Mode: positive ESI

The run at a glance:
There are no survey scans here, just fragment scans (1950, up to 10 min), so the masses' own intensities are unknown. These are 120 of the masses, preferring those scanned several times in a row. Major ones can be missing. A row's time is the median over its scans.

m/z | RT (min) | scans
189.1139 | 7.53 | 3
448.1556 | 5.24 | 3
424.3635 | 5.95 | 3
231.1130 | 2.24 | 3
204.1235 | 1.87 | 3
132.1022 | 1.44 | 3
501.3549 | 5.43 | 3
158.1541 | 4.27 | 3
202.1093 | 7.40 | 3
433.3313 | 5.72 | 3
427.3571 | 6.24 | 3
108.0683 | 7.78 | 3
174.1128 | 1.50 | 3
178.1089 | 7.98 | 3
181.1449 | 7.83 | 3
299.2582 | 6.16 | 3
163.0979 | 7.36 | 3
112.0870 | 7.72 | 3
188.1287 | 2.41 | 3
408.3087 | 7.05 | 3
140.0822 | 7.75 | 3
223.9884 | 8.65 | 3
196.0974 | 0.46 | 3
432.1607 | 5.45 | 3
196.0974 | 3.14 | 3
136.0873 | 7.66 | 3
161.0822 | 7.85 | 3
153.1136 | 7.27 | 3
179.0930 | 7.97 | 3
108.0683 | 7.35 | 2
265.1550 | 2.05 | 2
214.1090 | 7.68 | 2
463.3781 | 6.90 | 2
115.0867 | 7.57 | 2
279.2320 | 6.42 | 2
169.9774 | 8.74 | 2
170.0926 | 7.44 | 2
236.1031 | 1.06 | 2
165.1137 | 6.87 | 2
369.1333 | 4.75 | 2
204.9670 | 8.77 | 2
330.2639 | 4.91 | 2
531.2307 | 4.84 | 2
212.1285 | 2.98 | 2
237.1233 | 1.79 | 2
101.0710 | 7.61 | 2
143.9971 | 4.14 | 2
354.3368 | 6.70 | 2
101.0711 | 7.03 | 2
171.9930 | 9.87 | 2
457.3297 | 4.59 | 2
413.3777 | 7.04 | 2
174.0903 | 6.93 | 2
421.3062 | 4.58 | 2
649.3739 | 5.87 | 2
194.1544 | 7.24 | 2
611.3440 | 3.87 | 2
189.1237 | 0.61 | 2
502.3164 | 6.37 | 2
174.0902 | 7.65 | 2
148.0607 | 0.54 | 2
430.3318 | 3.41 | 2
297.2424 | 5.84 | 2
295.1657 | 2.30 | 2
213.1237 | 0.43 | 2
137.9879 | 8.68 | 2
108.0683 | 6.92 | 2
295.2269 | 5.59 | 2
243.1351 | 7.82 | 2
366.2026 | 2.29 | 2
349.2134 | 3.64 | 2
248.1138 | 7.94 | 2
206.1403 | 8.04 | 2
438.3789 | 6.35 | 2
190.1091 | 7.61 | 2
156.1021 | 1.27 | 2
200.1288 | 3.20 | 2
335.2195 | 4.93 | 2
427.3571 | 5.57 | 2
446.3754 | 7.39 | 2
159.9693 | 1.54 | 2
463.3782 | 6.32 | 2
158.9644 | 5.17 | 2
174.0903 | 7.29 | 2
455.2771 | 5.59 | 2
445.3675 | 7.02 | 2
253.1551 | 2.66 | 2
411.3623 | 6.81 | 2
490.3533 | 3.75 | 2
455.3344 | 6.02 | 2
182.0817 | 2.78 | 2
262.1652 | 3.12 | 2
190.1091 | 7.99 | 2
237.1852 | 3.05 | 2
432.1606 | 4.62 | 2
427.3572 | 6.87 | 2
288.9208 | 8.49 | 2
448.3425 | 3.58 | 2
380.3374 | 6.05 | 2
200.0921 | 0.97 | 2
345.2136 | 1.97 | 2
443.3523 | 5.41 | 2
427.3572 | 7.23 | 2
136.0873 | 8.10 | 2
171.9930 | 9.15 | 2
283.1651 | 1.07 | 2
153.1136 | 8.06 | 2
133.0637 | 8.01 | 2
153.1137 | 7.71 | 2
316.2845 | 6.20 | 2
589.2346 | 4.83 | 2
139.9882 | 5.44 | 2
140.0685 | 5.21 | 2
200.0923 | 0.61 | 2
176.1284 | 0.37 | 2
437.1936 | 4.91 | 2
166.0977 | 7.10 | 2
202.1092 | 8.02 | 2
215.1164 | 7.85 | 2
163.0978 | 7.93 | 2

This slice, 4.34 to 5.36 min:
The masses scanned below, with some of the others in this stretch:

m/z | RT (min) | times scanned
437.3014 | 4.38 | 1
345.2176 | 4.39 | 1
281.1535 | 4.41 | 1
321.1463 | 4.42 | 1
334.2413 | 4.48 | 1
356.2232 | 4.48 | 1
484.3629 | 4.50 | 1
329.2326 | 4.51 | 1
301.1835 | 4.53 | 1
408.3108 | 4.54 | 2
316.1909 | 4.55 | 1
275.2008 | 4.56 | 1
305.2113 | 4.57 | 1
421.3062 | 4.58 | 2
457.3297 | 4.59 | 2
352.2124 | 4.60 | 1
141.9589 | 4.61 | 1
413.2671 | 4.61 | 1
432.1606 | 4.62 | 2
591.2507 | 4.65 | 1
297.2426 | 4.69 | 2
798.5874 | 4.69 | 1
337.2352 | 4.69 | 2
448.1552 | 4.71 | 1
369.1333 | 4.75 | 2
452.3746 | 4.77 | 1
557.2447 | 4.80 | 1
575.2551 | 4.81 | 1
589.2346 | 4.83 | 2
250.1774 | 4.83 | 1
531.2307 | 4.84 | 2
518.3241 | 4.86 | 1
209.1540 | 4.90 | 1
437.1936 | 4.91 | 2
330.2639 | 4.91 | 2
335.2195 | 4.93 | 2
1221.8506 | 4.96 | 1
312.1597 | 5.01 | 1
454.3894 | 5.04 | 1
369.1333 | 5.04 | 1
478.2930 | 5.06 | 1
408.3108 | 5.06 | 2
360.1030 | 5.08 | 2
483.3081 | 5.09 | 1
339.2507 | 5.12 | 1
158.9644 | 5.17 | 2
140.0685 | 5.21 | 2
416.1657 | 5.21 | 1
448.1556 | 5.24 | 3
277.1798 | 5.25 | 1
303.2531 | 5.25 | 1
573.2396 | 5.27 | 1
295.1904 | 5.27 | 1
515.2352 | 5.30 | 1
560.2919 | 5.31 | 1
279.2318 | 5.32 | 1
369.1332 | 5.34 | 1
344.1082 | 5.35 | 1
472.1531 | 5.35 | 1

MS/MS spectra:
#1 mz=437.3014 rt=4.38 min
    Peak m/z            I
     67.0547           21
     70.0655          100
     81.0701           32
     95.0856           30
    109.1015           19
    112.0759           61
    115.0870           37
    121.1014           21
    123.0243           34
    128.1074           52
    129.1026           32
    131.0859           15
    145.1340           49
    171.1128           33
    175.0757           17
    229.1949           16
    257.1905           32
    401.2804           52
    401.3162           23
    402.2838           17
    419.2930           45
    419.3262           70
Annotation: Tentative composition C24H41N2O5+. (p = 0.77).
Peak assignments: m/z 67.0547 C5H7+ | m/z 70.0655 C4H8N+ | m/z 81.0701 C6H9+ | m/z 95.0856 C7H11+ | m/z 109.1015 C8H13+ | m/z 112.0759 C6H10NO+ | m/z 115.0870 C5H11N2O+ | m/z 121.1014 C9H13+ | m/z 128.1074 C7H14NO+ | m/z 129.1026 C6H13N2O+ | m/z 131.0859 C10H11+ | m/z 145.1340 C7H17N2O+ | m/z 171.1128 C8H15N2O2+ | m/z 175.0757 C11H11O2+ | m/z 229.1949 C17H25+ | m/z 257.1905 C18H25O+ loss of C6H16N2O4 | m/z 401.2804 C24H37N2O3+ loss of 2 H2O

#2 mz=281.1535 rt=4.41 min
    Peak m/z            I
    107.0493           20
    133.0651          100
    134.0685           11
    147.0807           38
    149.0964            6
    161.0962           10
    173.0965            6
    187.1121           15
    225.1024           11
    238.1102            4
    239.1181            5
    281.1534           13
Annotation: Composition C19H21O2+; not identified further. (p = 1.00).
Peak assignments: m/z 107.0493 C7H7O+ loss of C12H14O | m/z 133.0651 C9H9O+ loss of C10H12O | m/z 147.0807 C10H11O+ loss of C9H10O | m/z 149.0964 C10H13O+ loss of C9H8O | m/z 161.0962 C11H13O+ loss of C8H8O | m/z 173.0965 C12H13O+ loss of C7H8O | m/z 187.1121 C13H15O+ loss of C6H6O | m/z 281.1534 C19H21O2+ precursor

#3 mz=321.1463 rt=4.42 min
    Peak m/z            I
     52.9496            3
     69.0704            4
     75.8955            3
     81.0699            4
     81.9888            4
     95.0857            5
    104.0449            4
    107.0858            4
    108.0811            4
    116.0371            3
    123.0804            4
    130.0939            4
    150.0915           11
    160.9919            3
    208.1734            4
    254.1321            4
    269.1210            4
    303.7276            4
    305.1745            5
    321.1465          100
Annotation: Composition C19H22NaO3+; not identified further. This ion alone may not settle the call.

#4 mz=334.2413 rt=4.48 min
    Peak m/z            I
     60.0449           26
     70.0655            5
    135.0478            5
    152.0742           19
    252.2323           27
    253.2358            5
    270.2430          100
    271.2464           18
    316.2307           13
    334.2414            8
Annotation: Likely formula C17H35NO3S ([M+H]+, ion C17H36NO3S+). (p = 0.95).
Peak assignments: m/z 60.0449 C2H6NO+ | m/z 70.0655 C4H8N+ | m/z 135.0478 C5H11O2S+ loss of C12H25NO | m/z 152.0742 C5H14NO2S+ loss of C12H22O | m/z 252.2323 C16H30NO+ | m/z 270.2430 C16H32NO2+ loss of CH4OS | m/z 316.2307 C17H34NO2S+ loss of H2O | m/z 334.2414 C17H36NO3S+ precursor
Chance of each structure for C17H35NO3S [M+H]+: CCCCCCCCCCCC(=O)NC(CO)CCS(C)=O (in silico) (0.19) | none of these (0.81)

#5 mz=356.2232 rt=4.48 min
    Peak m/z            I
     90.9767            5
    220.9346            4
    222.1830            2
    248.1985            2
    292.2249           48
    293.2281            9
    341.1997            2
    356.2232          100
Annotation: Comes out with scan 4, and the two masses fit one molecule, C17H35NO3S, as [M+H]+ there and [M+Na]+ here. So this ion is probably C17H35NNaO3S+.
Peak assignments: m/z 222.1830 C12H25NNaO+ loss of C5H10O2S | m/z 248.1985 C14H27NNaO+ loss of C3H8O2S | m/z 292.2249 C16H31NNaO2+ loss of CH4OS | m/z 356.2232 C17H35NNaO3S+ precursor

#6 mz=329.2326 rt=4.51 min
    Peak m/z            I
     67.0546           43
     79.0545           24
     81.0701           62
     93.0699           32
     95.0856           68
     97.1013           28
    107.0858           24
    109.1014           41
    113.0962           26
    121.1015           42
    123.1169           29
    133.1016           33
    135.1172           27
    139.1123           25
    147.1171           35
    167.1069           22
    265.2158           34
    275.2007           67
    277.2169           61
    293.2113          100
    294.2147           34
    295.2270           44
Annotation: Composition C18H33O5+; not identified further. (p = 1.00). Class: Fatty Acyls.
Peak assignments: m/z 67.0546 C5H7+ | m/z 79.0545 C6H7+ | m/z 81.0701 C6H9+ | m/z 93.0699 C7H9+ | m/z 95.0856 C7H11+ | m/z 97.1013 C7H13+ | m/z 107.0858 C8H11+ | m/z 109.1014 C8H13+ | m/z 113.0962 C7H13O+ | m/z 121.1015 C9H13+ | m/z 123.1169 C9H15+ | m/z 133.1016 C10H13+ | m/z 135.1172 C10H15+ loss of C8H18O5 | m/z 139.1123 C9H15O+ loss of C9H18O4 | m/z 147.1171 C11H15+ | m/z 167.1069 C10H15O2+ loss of C8H18O3 | m/z 265.2158 C17H29O2+ loss of CH2O2 + H2O | m/z 275.2007 C18H27O2+ loss of 3 H2O | m/z 293.2113 C18H29O3+ loss of 2 H2O

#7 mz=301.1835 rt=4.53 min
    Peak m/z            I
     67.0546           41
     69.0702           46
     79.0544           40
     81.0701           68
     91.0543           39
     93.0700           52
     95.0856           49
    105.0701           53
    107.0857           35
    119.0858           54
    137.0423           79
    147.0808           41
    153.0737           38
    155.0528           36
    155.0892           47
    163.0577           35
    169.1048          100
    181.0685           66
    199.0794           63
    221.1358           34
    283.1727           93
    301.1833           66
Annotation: The ion is best explained as C16H29O3S+.
Peak assignments: m/z 67.0546 C5H7+ | m/z 69.0702 C5H9+ | m/z 79.0544 C6H7+ | m/z 81.0701 C6H9+ | m/z 91.0543 C7H7+ | m/z 93.0700 C7H9+ | m/z 95.0856 C7H11+ | m/z 105.0701 C8H9+ | m/z 107.0857 C8H11+ loss of C8H18O3S | m/z 119.0858 C9H11+ | m/z 137.0423 C8H9S+ | m/z 147.0808 C10H11O+ | m/z 153.0737 C9H13S+ loss of C7H16O3 | m/z 155.0528 C8H11OS+ loss of C8H18O2 | m/z 155.0892 C9H15S+ loss of C7H14O3 | m/z 163.0577 C10H11S+ | m/z 169.1048 C10H17S+ loss of C6H12O3 | m/z 199.0794 C10H15O2S+ loss of C6H14O | m/z 283.1727 C16H27O2S+ loss of H2O | m/z 301.1833 C16H29O3S+ precursor

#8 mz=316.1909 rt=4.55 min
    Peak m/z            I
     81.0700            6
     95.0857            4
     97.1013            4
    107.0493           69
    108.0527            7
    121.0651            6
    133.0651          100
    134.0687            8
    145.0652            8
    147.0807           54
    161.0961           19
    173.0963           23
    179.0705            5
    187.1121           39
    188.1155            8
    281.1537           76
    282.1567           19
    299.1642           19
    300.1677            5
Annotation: Composition C19H26NO3+; not identified further. (p = 1.00).
Peak assignments: m/z 81.0700 C6H9+ | m/z 95.0857 C7H11+ | m/z 97.1013 C7H13+ | m/z 107.0493 C7H7O+ | m/z 121.0651 C8H9O+ loss of C11H17NO2 | m/z 133.0651 C9H9O+ loss of C10H17NO2 | m/z 145.0652 C10H9O+ loss of C9H17NO2 | m/z 147.0807 C10H11O+ loss of C9H15NO2 | m/z 161.0961 C11H13O+ loss of C8H13NO2 | m/z 173.0963 C12H13O+ loss of C7H13NO2 | m/z 179.0705 C10H11O3+ loss of C9H15N | m/z 187.1121 C13H15O+ loss of C6H11NO2 | m/z 281.1537 C19H21O2+ loss of H2O + NH3 | m/z 299.1642 C19H23O3+ loss of NH3

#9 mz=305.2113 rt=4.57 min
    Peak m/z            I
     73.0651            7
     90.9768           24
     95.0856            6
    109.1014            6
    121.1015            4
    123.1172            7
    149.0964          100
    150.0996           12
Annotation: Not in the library, but it fragments like 5'-Carboxy-alpha-chromanol (Cc1c(C)c2c(c(C)c1O)CCC(C)(CCCC(C)C(=O)O)O2) offset by -15.9949 = -O. Formula C19H28O3, [M+H]+. Probably one oxygen fewer (a deoxy form); the site is not known. The formula is firmer than the structure.
Peak assignments: m/z 95.0856 C7H11+ | m/z 109.1014 C8H13+ loss of C11H16O3 | m/z 121.1015 C9H13+ loss of C10H16O3 | m/z 123.1172 C9H15+ loss of C10H14O3 | m/z 149.0964 C10H13O+ loss of C9H16O2

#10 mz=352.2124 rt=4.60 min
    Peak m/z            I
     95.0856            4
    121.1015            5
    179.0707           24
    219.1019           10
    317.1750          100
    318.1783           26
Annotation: Likely formula C19H26O5 ([M+NH4]+, ion C19H30NO5+). (p = 0.96).
Peak assignments: m/z 95.0856 C7H11+ | m/z 121.1015 C9H13+ | m/z 179.0707 C10H11O3+ loss of C9H19NO2 | m/z 219.1019 C13H15O3+ loss of C6H15NO2 | m/z 317.1750 C19H25O4+ loss of H2O + NH3

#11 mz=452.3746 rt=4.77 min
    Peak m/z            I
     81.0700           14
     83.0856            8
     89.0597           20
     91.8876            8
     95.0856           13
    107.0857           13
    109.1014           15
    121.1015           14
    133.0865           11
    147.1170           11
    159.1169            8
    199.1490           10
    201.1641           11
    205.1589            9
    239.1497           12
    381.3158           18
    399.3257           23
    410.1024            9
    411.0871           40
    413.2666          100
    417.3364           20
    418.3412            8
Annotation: Tentative composition C27H50NO4+. (p = 0.61).
Peak assignments: m/z 81.0700 C6H9+ | m/z 83.0856 C6H11+ | m/z 95.0856 C7H11+ | m/z 107.0857 C8H11+ | m/z 109.1014 C8H13+ | m/z 121.1015 C9H13+ | m/z 147.1170 C11H15+ | m/z 159.1169 C12H15+ | m/z 199.1490 C15H19+ | m/z 201.1641 C15H21+ | m/z 205.1589 C14H21O+ | m/z 381.3158 C27H41O+ | m/z 399.3257 C27H43O2+ loss of 2 H2O + NH3 | m/z 417.3364 C27H45O3+ loss of H2O + NH3

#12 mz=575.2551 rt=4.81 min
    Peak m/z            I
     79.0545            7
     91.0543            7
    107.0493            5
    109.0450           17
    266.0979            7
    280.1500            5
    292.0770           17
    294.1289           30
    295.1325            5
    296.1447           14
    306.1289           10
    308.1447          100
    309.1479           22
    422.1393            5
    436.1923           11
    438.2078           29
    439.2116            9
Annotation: Likely formula C33H35FN2O6 ([M+H]+, ion C33H36FN2O6+). (p = 0.97).
Peak assignments: m/z 79.0545 C6H7+ | m/z 91.0543 C7H7+ | m/z 107.0493 C7H7O+ | m/z 109.0450 C7H6F+ | m/z 280.1500 C19H19FN+ | m/z 422.1393 C24H21FNO5+ loss of C9H15NO

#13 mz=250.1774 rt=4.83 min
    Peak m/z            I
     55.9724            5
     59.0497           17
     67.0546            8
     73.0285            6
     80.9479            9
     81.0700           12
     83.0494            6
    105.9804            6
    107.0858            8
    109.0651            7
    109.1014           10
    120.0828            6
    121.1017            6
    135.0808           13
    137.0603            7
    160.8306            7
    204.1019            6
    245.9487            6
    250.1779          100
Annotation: Tentative composition C13H25NNaO2+. This ion alone may not settle the call. (p = 0.60).
Peak assignments: m/z 59.0497 C3H7O+ loss of C10H18NNaO | m/z 67.0546 C5H7+ loss of C8H18NNaO2 | m/z 73.0285 C3H5O2+ loss of C10H20NNa | m/z 81.0700 C6H9+ loss of C7H16NNaO2 | m/z 83.0494 C5H7O+ loss of C8H18NNaO | m/z 107.0858 C8H11+ | m/z 109.0651 C7H9O+ | m/z 109.1014 C8H13+ loss of C5H12NNaO2 | m/z 121.1017 C9H13+ | m/z 135.0808 C9H11O+ | m/z 250.1779 C13H25NNaO2+ precursor

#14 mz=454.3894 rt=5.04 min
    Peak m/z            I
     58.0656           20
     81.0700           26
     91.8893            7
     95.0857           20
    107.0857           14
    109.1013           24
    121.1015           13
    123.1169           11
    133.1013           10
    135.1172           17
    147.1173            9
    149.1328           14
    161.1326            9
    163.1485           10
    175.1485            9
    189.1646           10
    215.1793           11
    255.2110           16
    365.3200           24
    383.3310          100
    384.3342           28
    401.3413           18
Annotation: Composition C27H52NO4+; not identified further. (p = 1.00). Class: Steroids and steroid derivatives.
Peak assignments: m/z 81.0700 C6H9+ | m/z 95.0857 C7H11+ | m/z 107.0857 C8H11+ | m/z 109.1013 C8H13+ | m/z 121.1015 C9H13+ | m/z 123.1169 C9H15+ | m/z 133.1013 C10H13+ | m/z 135.1172 C10H15+ | m/z 147.1173 C11H15+ | m/z 149.1328 C11H17+ | m/z 161.1326 C12H17+ | m/z 163.1485 C12H19+ | m/z 175.1485 C13H19+ | m/z 189.1646 C14H21+ | m/z 215.1793 C16H23+ | m/z 365.3200 C27H41+ | m/z 383.3310 C27H43O+ | m/z 401.3413 C27H45O2+ loss of 2 H2O + NH3

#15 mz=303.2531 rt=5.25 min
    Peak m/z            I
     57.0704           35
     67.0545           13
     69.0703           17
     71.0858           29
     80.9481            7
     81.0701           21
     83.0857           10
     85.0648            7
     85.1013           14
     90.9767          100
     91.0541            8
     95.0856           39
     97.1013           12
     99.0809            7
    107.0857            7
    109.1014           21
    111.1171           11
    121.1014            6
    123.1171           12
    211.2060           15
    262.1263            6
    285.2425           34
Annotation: Composition C17H35O4+; not identified further. (p = 1.00). Class: Glycerolipids.
Peak assignments: m/z 57.0704 C4H9+ | m/z 67.0545 C5H7+ | m/z 69.0703 C5H9+ | m/z 71.0858 C5H11+ | m/z 81.0701 C6H9+ | m/z 83.0857 C6H11+ | m/z 85.0648 C5H9O+ | m/z 85.1013 C6H13+ | m/z 91.0541 C7H7+ | m/z 95.0856 C7H11+ | m/z 97.1013 C7H13+ | m/z 99.0809 C6H11O+ | m/z 107.0857 C8H11+ | m/z 109.1014 C8H13+ | m/z 111.1171 C8H15+ loss of C9H20O4 | m/z 121.1014 C9H13+ | m/z 123.1171 C9H15+ | m/z 211.2060 C14H27O+ loss of C3H8O3 | m/z 285.2425 C17H33O3+ loss of H2O

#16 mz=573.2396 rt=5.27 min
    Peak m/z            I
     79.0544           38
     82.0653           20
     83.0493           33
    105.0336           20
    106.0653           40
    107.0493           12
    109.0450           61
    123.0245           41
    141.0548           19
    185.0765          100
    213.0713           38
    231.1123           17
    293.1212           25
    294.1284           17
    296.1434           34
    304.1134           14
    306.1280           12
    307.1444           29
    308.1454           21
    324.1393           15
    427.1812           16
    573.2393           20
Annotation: Tentative composition C33H34FN2O6+. This spectrum alone may not be enough to confirm it. (p = 0.60).
Peak assignments: m/z 79.0544 C6H7+ | m/z 82.0653 C5H8N+ | m/z 83.0493 C5H7O+ | m/z 105.0336 C7H5O+ | m/z 106.0653 C7H8N+ | m/z 107.0493 C7H7O+ | m/z 109.0450 C7H6F+ | m/z 123.0245 C7H4FO+ | m/z 141.0548 C7H9O3+ | m/z 213.0713 C14H10FO+ | m/z 231.1123 C13H15N2O2+ | m/z 296.1434 C22H18N+ | m/z 306.1280 C23H16N+ | m/z 307.1444 C19H19N2O2+ | m/z 308.1454 C20H19FNO+ | m/z 573.2393 C33H34FN2O6+ precursor

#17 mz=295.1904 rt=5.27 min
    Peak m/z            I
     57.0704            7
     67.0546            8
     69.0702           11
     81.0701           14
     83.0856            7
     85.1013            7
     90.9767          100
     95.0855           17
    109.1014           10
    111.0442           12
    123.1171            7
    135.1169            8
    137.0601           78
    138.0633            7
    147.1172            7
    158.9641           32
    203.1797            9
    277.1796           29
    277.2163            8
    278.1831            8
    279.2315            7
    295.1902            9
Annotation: Composition C17H27O4+; not identified further. (p = 1.00).
Peak assignments: m/z 57.0704 C4H9+ | m/z 67.0546 C5H7+ | m/z 69.0702 C5H9+ | m/z 81.0701 C6H9+ | m/z 83.0856 C6H11+ | m/z 85.1013 C6H13+ | m/z 95.0855 C7H11+ | m/z 109.1014 C8H13+ loss of C9H14O4 | m/z 111.0442 C6H7O2+ loss of C11H20O2 | m/z 123.1171 C9H15+ loss of C8H12O4 | m/z 135.1169 C10H15+ loss of C7H12O4 | m/z 137.0601 C8H9O2+ loss of C9H18O2 | m/z 147.1172 C11H15+ loss of C6H12O4 | m/z 203.1797 C15H23+ loss of C2H4O4 | m/z 277.1796 C17H25O3+ loss of H2O | m/z 295.1902 C17H27O4+ precursor

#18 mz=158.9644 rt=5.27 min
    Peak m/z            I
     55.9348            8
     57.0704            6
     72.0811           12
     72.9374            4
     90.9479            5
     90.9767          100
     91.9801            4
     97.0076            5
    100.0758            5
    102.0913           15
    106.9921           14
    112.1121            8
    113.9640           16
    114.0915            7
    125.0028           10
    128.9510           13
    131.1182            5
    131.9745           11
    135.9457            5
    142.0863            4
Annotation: Likely salt cluster ion. A better scan would help confirm this. (p = 0.78)

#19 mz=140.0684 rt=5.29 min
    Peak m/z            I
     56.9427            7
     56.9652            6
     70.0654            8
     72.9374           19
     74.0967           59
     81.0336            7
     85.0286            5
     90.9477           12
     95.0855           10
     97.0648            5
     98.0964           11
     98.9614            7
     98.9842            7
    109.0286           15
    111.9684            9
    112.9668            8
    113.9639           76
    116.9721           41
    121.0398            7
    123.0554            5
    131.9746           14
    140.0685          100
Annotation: Small ions: 70.0654 C4H8N+. Formula: undetermined. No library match.

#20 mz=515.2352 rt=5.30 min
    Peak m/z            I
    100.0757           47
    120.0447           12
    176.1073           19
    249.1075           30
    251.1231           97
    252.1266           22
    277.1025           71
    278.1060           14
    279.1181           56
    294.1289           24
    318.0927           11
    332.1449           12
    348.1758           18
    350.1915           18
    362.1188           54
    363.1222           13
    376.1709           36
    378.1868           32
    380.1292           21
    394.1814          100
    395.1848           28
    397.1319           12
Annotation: Likely formula C31H31FN2O4 ([M+H]+, ion C31H32FN2O4+). A better scan would help confirm this. (p = 0.72).
Peak assignments: m/z 100.0757 C5H10NO+ | m/z 120.0447 C7H6NO+ | m/z 176.1073 C11H14NO+ | m/z 249.1075 C18H14F+ | m/z 251.1231 C18H16F+ | m/z 318.0927 C20H13FNO2+ loss of C11H19NO2 | m/z 362.1188 C22H17FNO3+ loss of C9H15NO | m/z 397.1319 C25H19NO4+•
Chance of each structure for C31H31FN2O4 [M+H]+: CC(C)c1c(C(=O)Nc2ccc(O)cc2)c(-c2ccccc2)c(-c2ccc(F)cc2)n1CCCCC(=O)O (in silico) (0.12) | none of these (0.88)

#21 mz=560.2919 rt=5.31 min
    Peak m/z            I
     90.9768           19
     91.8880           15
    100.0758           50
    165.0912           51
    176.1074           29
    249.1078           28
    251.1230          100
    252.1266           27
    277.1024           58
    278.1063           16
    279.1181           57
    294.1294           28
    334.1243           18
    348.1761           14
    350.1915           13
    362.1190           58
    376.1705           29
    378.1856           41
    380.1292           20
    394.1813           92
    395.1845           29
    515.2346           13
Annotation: Losses from the precursor: C2H7N to 515.2346. Small ions: 165.0912 C10H13O2+, 100.0758 C5H10NO+. Formula: undetermined. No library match.

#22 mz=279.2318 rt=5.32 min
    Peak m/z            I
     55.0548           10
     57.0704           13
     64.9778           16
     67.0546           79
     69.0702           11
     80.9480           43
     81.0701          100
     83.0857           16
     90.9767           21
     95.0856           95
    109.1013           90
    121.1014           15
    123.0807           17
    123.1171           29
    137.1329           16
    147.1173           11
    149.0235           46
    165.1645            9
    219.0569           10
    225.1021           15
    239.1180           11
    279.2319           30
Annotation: A weak lead: FA 18:2;O, C18H32O3, [M+H-H2O]+. (p = 0.66).
Peak assignments: m/z 55.0548 C4H7+ | m/z 57.0704 C4H9+ | m/z 67.0546 C5H7+ | m/z 69.0702 C5H9+ | m/z 81.0701 C6H9+ loss of C12H22O2 | m/z 83.0857 C6H11+ loss of C12H20O2 | m/z 95.0856 C7H11+ loss of C11H20O2 | m/z 109.1013 C8H13+ loss of C10H18O2 | m/z 121.1014 C9H13+ loss of C9H18O2 | m/z 123.0807 C8H11O+ loss of C10H20O | m/z 123.1171 C9H15+ loss of C9H16O2 | m/z 137.1329 C10H17+ loss of C8H14O2 | m/z 147.1173 C11H15+ loss of C7H16O2 | m/z 165.1645 C12H21+ loss of C6H10O2 | m/z 279.2319 C18H31O2+ precursor

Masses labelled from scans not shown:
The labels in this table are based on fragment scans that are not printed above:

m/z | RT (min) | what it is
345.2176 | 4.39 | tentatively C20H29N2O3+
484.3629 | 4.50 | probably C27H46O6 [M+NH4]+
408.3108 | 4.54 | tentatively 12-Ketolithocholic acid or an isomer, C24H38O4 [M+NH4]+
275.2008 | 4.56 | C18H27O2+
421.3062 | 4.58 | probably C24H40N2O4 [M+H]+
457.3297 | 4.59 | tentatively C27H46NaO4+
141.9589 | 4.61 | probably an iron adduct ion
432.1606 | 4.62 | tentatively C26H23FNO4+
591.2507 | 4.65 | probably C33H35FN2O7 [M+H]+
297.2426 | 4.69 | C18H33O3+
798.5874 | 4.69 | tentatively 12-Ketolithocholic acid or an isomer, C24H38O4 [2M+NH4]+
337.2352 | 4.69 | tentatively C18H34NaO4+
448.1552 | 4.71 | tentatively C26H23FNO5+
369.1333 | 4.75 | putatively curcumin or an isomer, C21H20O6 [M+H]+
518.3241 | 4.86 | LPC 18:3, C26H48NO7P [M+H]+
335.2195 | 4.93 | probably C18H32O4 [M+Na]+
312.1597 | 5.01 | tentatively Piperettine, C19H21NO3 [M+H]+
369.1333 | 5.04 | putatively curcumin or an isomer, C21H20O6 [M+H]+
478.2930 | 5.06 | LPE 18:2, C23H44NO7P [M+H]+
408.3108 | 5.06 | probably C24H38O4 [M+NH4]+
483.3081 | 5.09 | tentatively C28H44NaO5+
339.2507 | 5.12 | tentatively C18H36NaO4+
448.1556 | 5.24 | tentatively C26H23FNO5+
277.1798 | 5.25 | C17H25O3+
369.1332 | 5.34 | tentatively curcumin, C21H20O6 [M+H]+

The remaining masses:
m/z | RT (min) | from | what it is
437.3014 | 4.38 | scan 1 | tentatively C24H41N2O5+
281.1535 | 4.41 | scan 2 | C19H21O2+
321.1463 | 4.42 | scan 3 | probably C19H22NaO3+
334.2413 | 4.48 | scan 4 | probably C17H35NO3S [M+H]+
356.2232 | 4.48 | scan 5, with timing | probably [M+Na]+ of the molecule that gives 334.2413 (C17H35NO3S)
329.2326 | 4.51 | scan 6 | C18H33O5+
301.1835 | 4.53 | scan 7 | C16H29O3S+
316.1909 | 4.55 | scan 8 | C19H26NO3+
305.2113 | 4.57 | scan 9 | probably C19H28O3 [M+H]+
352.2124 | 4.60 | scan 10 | probably C19H26O5 [M+NH4]+
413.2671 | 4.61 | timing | probably [M+Na]+ of the molecule that gives 408.3108 (tentatively 12-Ketolithocholic acid or an isomer)
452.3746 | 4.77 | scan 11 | tentatively C27H50NO4+
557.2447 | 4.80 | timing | probably [M+H-H2O]+ of the molecule that gives 575.2551 (C33H35FN2O6)
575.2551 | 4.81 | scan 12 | probably C33H35FN2O6 [M+H]+
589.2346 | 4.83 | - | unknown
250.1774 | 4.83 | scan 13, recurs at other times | tentatively C13H25NNaO2+ (perhaps background, or a peak's tail)
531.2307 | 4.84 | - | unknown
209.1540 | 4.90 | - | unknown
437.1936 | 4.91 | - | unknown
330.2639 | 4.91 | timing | probably [M+NH4]+ of the molecule that gives 335.2195 (C18H32O4)
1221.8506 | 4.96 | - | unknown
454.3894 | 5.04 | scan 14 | C27H52NO4+
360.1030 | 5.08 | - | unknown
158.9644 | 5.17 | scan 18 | probably a salt cluster ion
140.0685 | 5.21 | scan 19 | unknown
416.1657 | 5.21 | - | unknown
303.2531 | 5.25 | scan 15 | C17H35O4+
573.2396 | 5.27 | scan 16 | tentatively C33H34FN2O6+
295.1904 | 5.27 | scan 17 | C17H27O4+
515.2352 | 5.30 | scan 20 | probably C31H31FN2O4 [M+H]+
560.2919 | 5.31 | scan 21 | unknown
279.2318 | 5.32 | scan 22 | tentatively FA 18:2;O, C18H32O3 [M+H-H2O]+
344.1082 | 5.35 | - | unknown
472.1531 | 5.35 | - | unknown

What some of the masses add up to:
- At 4.48 min, 2 masses probably come from one molecule, C17H35NO3S: 334.2413 [M+H]+ and 356.2232 [M+Na]+.
- At 4.54 min, 2 masses probably come from one molecule, tentatively 12-Ketolithocholic acid or an isomer (C24H38O4): 408.3108 [M+NH4]+ and 413.2671 [M+Na]+.
- At 4.81 min, 2 masses probably come from one molecule, C33H35FN2O6: 575.2551 [M+H]+ and 557.2447 [M+H-H2O]+.
- At 4.93 min, 2 masses probably come from one molecule, C18H32O4: 335.2195 [M+Na]+ and 330.2639 [M+NH4]+.